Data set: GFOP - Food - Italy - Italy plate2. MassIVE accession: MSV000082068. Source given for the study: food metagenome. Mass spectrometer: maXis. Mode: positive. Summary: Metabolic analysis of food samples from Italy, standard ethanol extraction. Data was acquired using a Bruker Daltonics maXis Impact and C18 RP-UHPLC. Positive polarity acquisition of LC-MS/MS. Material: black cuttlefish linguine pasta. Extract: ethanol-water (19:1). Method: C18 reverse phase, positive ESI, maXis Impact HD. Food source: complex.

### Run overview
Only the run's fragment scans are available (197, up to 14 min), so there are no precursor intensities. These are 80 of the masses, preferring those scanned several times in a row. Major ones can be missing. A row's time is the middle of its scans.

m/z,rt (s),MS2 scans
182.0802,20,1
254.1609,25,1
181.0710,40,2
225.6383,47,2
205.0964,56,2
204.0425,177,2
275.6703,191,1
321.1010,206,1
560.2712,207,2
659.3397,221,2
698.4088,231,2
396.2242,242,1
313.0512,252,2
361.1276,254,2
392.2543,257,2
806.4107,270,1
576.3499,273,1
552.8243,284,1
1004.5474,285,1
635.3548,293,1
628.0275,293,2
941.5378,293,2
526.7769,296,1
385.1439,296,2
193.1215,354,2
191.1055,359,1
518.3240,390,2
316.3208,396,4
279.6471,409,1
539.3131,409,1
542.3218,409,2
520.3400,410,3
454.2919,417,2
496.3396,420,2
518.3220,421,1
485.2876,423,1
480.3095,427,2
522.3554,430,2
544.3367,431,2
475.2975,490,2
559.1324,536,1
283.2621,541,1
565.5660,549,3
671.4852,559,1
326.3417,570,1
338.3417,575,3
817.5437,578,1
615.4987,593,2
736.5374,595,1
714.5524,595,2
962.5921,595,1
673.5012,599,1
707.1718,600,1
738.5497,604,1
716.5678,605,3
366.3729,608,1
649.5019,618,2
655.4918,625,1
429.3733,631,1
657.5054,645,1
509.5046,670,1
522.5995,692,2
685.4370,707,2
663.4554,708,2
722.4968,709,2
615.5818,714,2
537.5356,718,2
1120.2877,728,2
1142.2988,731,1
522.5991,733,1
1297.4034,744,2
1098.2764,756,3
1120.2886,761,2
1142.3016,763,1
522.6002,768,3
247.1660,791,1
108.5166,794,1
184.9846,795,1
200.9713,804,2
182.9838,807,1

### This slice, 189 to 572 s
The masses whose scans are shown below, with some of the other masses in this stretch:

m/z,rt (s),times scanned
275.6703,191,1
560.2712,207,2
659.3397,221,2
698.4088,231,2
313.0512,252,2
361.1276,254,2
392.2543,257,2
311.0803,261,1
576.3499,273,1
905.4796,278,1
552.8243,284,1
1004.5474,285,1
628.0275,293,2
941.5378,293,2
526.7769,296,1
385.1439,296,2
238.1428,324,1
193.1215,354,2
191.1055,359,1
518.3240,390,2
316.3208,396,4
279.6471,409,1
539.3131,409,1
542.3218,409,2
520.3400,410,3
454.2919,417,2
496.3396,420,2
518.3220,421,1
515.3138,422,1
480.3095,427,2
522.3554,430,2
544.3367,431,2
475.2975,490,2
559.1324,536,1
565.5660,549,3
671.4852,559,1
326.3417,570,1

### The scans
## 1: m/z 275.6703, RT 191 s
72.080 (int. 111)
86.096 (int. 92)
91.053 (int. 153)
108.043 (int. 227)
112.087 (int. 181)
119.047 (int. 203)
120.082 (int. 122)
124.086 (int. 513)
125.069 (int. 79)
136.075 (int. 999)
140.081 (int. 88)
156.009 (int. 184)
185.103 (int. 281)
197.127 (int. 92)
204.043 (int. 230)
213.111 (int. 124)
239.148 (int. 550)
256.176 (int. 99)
By mass alone: 72.080 C4H10N+. Formula: undetermined. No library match.

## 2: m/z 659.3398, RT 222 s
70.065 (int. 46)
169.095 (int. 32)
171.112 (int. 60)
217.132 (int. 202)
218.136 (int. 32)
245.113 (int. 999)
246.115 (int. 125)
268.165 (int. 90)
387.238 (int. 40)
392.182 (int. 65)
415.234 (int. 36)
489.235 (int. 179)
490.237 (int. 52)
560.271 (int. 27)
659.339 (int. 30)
Likely CC(NC(=O)C(N)C(C)C)C(=O)N1CCCC1C(=O)NC(Cc1ccccc1)C(=O)N1CCCC1C(=O)NC(CCC(=O)O)C(=O)O or a close isomer (C32H46N6O9, [M+H]+). Class: Carboxylic acids and derivatives.
Annotated peaks: 70.065 C4H8N+; 171.112 C8H15N2O2+; 217.132 C13H17N2O+; 268.165 C13H22N3O3+; 489.235 C29H33N2O5+; 659.339 C32H47N6O9+ precursor

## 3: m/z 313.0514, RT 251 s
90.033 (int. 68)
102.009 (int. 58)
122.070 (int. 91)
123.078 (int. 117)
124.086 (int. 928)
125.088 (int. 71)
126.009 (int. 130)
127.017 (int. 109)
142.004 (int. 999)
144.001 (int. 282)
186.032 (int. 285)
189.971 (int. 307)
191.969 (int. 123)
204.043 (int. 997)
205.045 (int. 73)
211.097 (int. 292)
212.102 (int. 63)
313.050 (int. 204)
Tentatively Cc1cc(C)nc(NS(=O)(=O)c2ccc(N)c(Cl)c2)n1 (C12H13ClN4O2S, [M+H]+). Class: Benzene and substituted derivatives.
Chance of each structure for C12H13ClN4O2S [M+H]+: 0.65 Cc1cc(C)nc(NS(=O)(=O)c2ccc(N)c(Cl)c2)n1; 0.05 Cc1cc(C)nc(NS(=O)(=O)c2ccc(N)cc2Cl)n1; 0.30 something else
Annotated peaks: 90.033 C6H4N+; 102.009 C4H5ClN+; 122.070 C6H8N3+; 123.078 C6H9N3+•; 124.086 C6H10N3+; 126.009 C6H5ClN+; 142.004 C6H5ClNO+; 186.032 C6H8N3O2S+; 189.971 C6H5ClNO2S+; 204.043 C11H9ClN2+•; 211.097 C12H11N4+; 313.050 C12H14ClN4O2S+ precursor

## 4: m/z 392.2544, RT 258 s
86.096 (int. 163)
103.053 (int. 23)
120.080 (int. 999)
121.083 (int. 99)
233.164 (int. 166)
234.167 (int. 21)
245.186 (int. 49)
Tentatively Phe-Leu-Ile, CCC(C)C(NC(=O)C(CC(C)C)NC(=O)C(N)Cc1ccccc1)C(=O)O or a related isomer (C21H33N3O4, [M+H]+). Class: Polypeptides.
Annotated peaks: 86.096 C5H12N+; 120.080 C8H10N+; 233.164 C14H21N2O+; 245.186 C12H25N2O3+

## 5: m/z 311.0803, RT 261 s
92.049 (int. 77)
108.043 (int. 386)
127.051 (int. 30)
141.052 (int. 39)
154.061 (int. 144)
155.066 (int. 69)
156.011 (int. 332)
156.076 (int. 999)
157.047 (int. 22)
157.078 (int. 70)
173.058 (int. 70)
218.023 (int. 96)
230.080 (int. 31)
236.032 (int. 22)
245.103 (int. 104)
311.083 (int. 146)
[M+H]+ of C12H14N4O4S, probably Sulfadimethoxine, COc1cc(NS(=O)(=O)c2ccc(N)cc2)nc(OC)n1. Class: Benzene and substituted derivatives.
Chance of each structure for C12H14N4O4S [M+H]+: 0.79 Sulfadimethoxine, COc1cc(NS(=O)(=O)c2ccc(N)cc2)nc(OC)n1; 0.09 sulphamoprine, COc1cc(OC)nc(NS(=O)(=O)c2ccc(N)cc2)n1; 0.05 Sulfadoxine, COc1ncnc(NS(=O)(=O)c2ccc(N)cc2)c1OC; 0.07 something else
Annotated peaks: 92.049 C6H6N+ (piece *c1ccc(N)cc1); 108.043 C6H6NO+; 154.061 C6H8N3O2+ (piece *Nc1cc(OC)nc(OC)n1); 156.011 C6H6NO2S+ (piece *S(=O)(=O)c1ccc(N)cc1); 156.076 C6H10N3O2+ (piece *Nc1cc(OC)nc(OC)n1); 218.023 C6H8N3O4S+ (piece *S(=O)(=O)Nc1cc(OC)nc(OC)n1); 245.103 C12H13N4O2+

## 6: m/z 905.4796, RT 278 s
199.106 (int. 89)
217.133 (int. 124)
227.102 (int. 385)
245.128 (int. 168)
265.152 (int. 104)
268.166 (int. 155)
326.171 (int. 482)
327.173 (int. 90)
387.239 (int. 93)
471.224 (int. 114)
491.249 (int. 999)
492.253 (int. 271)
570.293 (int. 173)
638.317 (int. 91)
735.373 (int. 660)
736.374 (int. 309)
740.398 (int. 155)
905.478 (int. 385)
Likely CC(NC(=O)C(N)C(C)C)C(=O)N1CCCC1C(=O)NC(Cc1ccccc1)C(=O)N1CCCC1C(=O)NC(CCC(=O)O)C(=O)NC(C(=O)NC(Cc1ccccc1)C(=O)O)C(C)C or a close isomer (C46H64N8O11, [M+H]+). Class: Carboxylic acids and derivatives.
Annotated peaks: 199.106 C9H15N2O3+; 217.133 C13H17N2O+; 245.128 C14H17N2O2+; 570.293 C34H40N3O5+; 905.478 C46H65N8O11+ precursor

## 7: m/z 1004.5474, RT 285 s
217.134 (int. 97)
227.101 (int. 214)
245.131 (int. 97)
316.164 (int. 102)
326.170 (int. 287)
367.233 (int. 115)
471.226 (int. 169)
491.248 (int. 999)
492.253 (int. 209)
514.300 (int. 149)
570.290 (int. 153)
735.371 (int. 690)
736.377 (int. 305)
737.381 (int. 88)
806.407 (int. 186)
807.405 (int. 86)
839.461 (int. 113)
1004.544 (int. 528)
Best ion formula, uncertain: C51H74N9O12+.

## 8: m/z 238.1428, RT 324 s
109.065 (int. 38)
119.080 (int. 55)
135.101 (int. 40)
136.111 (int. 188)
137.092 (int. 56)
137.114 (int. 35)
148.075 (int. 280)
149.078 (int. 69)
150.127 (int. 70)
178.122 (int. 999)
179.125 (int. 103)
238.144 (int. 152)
C13H20NO3+; most likely C13H19NO3 as [M+H]+. No structure assigned.
Annotated peaks: 135.101 C6H15O3+; 136.111 C9H14N+; 148.075 C9H10NO+; 150.127 C10H16N+; 178.122 C11H16NO+; 238.144 C13H20NO3+ precursor

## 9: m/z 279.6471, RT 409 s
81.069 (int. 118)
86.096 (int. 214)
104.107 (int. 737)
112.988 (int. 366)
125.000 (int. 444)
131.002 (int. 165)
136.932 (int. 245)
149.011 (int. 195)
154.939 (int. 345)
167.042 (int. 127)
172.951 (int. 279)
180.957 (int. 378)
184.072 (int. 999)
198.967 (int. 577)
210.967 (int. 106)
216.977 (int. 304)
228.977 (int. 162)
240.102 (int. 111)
Formula: undetermined. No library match.

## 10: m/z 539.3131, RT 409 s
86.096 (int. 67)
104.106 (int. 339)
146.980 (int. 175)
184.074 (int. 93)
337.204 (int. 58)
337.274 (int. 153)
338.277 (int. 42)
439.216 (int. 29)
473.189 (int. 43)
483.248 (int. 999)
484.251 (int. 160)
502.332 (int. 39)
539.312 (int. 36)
Neutral losses: C4H8 to 483.248. By mass alone: 104.106 C5H14NO+, 86.096 C5H12N+. Often a marker: 104.106 (choline); isomers are possible. Formula: undetermined. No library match.

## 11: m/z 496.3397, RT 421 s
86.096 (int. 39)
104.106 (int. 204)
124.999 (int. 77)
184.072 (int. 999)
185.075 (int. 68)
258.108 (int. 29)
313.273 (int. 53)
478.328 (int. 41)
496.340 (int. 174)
Level 3: LPC 16:0 | C24H50NO7P | [M+H]+.
Annotated peaks: 104.106 C5H14NO+; 124.999 C2H6O4P+; 184.072 C5H15NO4P+; 478.328 C24H49NO6P+; 496.340 C24H51NO7P+ precursor

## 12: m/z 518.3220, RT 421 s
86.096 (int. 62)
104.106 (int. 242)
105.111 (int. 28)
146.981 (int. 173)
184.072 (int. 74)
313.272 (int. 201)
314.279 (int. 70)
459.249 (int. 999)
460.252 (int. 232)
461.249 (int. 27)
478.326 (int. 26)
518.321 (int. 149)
Elutes with scan 11, and the two masses fit one molecule, C24H50NO7P, as [M+H]+ there and [M+Na]+ here. That would make the ion C24H50NNaO7P+.

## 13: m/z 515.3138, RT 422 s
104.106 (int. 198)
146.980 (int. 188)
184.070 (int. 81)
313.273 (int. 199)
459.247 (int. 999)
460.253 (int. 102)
Neutral losses: C4H8 to 459.247. By mass alone: 104.106 C5H14NO+. Often a marker: 104.106 (choline); isomers are possible. Formula: undetermined. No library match.

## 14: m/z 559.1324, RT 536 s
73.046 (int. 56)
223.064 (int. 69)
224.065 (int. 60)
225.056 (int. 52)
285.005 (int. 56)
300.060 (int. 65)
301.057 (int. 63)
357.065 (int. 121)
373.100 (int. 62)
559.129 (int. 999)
Reads as siloxane background ion. This scan alone may not settle the call.

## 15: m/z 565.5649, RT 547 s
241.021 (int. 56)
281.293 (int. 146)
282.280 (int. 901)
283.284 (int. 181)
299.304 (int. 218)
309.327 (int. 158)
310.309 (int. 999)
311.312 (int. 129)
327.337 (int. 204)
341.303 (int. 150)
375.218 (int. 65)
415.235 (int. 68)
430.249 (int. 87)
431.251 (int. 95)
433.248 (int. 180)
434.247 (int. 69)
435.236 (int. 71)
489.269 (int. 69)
Best ion formula, uncertain: C36H73N2O2+. This spectrum alone may not be enough to confirm it.

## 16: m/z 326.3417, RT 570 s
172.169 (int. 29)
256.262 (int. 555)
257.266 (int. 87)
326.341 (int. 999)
C21H44NO+; most likely C21H43NO as [M+H]+. No structure assigned. Class: Fatty Acyls.
Chance of each structure for C21H43NO [M+H]+: 0.16 amylamine-C16:0, CCCCCCCCCCCCCCCC(=O)NCCCCC; 0.10 N-(3-methylbutyl)hexadecanamide, CCCCCCCCCCCCCCCC(=O)NCCC(C)C; 0.06 CCCCCCCCCCCCCCCC(=O)NCC(C)CC (in silico); 0.68 something else
Annotated peaks: 172.169 C10H22NO+; 256.262 C16H34NO+; 326.341 C21H44NO+ precursor

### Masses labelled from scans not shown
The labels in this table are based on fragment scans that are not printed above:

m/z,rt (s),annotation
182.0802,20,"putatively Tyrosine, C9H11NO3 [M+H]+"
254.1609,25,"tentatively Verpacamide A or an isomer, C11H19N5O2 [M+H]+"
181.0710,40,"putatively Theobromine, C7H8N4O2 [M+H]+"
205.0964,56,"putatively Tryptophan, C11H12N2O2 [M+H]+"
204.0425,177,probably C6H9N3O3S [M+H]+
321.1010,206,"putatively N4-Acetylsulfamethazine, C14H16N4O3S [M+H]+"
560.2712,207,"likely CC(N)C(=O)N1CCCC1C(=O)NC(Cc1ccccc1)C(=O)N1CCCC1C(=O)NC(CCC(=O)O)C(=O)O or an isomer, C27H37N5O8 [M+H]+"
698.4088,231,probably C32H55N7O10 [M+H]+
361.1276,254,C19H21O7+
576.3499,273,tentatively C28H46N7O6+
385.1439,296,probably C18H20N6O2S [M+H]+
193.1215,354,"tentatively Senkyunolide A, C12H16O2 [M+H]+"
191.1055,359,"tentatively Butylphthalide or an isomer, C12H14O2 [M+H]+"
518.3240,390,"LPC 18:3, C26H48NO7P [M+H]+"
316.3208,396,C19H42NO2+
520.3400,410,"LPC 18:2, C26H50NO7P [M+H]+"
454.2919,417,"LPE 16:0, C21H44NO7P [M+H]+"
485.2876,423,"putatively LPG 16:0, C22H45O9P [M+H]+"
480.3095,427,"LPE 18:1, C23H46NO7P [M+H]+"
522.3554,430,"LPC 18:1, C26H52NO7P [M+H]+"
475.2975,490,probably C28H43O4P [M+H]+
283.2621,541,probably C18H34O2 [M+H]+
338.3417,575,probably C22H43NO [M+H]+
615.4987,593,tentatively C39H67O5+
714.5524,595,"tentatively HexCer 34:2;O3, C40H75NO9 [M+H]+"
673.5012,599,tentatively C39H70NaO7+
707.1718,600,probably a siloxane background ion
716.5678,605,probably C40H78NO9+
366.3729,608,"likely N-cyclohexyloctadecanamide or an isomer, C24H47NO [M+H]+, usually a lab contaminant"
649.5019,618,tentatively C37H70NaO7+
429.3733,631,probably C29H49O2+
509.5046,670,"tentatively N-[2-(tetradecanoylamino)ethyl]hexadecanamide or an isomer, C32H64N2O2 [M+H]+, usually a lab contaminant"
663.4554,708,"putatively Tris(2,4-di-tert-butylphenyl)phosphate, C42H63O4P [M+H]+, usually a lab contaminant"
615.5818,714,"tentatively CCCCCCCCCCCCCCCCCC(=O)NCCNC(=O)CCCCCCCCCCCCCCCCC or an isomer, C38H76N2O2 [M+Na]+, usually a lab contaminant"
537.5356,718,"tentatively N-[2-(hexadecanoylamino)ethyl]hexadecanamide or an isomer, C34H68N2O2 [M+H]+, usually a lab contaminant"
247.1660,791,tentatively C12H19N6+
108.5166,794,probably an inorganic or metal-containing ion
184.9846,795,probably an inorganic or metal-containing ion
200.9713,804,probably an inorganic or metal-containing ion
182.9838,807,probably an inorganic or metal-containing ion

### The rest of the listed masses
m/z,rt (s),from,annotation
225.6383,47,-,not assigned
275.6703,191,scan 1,not assigned
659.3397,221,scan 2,"likely CC(NC(=O)C(N)C(C)C)C(=O)N1CCCC1C(=O)NC(Cc1ccccc1)C(=O)N1CCCC1C(=O)NC(CCC(=O)O)C(=O)O or an isomer, C32H46N6O9 [M+H]+"
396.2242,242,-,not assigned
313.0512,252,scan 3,"tentatively Cc1cc(C)nc(NS(=O)(=O)c2ccc(N)c(Cl)c2)n1, C12H13ClN4O2S [M+H]+, often an added standard"
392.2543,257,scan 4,"tentatively Phe-Leu-Ile or an isomer, C21H33N3O4 [M+H]+"
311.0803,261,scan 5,"likely Sulfadimethoxine, C12H14N4O4S [M+H]+, often an added standard"
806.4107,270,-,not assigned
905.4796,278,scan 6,"likely CC(NC(=O)C(N)C(C)C)C(=O)N1CCCC1C(=O)NC(Cc1ccccc1)C(=O)N1CCCC1C(=O)NC(CCC(=O)O)C(=O)NC(C(=O)NC(Cc1ccccc1)C(=O)O)C(C)C or an isomer, C46H64N8O11 [M+H]+"
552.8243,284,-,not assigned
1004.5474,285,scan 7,tentatively C51H74N9O12+
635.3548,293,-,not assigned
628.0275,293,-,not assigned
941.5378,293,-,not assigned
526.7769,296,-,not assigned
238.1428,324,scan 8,probably C13H19NO3 [M+H]+
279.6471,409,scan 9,not assigned
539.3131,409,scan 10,not assigned
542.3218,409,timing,probably [M+Na]+ of the molecule that gives 520.3400 (LPC 18:2)
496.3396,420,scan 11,"LPC 16:0, C24H50NO7P [M+H]+"
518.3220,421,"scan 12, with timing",probably [M+Na]+ of the molecule that gives 496.3396 (LPC 16:0)
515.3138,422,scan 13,not assigned
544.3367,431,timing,probably [M+Na]+ of the molecule that gives 522.3554 (LPC 18:1)
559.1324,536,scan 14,probably a siloxane background ion
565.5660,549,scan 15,tentatively C36H73N2O2+
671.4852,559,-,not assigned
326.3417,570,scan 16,probably C21H43NO [M+H]+
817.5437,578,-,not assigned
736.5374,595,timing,probably [M+Na]+ of the molecule that gives 714.5524 (tentatively HexCer 34:2;O3)
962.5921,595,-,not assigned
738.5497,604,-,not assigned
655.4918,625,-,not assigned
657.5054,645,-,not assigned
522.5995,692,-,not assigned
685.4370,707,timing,"probably [M+Na]+ of the molecule that gives 663.4554 (putatively Tris(2,4-di-tert-butylphenyl)phosphate), usually a lab contaminant"
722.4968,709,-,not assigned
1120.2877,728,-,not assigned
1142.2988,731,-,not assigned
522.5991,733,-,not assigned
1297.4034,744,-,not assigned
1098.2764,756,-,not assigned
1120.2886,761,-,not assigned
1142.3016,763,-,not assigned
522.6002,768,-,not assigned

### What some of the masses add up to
- At 410 s, 2 masses probably come from one molecule, LPC 18:2 (C26H50NO7P): 520.3400 [M+H]+ and 542.3218 [M+Na]+.
- At 420 s, 2 masses probably come from one molecule, LPC 16:0 (C24H50NO7P): 496.3396 [M+H]+ and 518.3220 [M+Na]+.
- At 430 s, 2 masses probably come from one molecule, LPC 18:1 (C26H52NO7P): 522.3554 [M+H]+ and 544.3367 [M+Na]+.
- At 595 s, 2 masses probably come from one molecule, tentatively HexCer 34:2;O3 (C40H75NO9): 714.5524 [M+H]+ and 736.5374 [M+Na]+.
- At 708 s, 2 masses probably come from one molecule, putatively Tris(2,4-di-tert-butylphenyl)phosphate (C42H63O4P), usually a lab contaminant: 663.4554 [M+H]+ and 685.4370 [M+Na]+.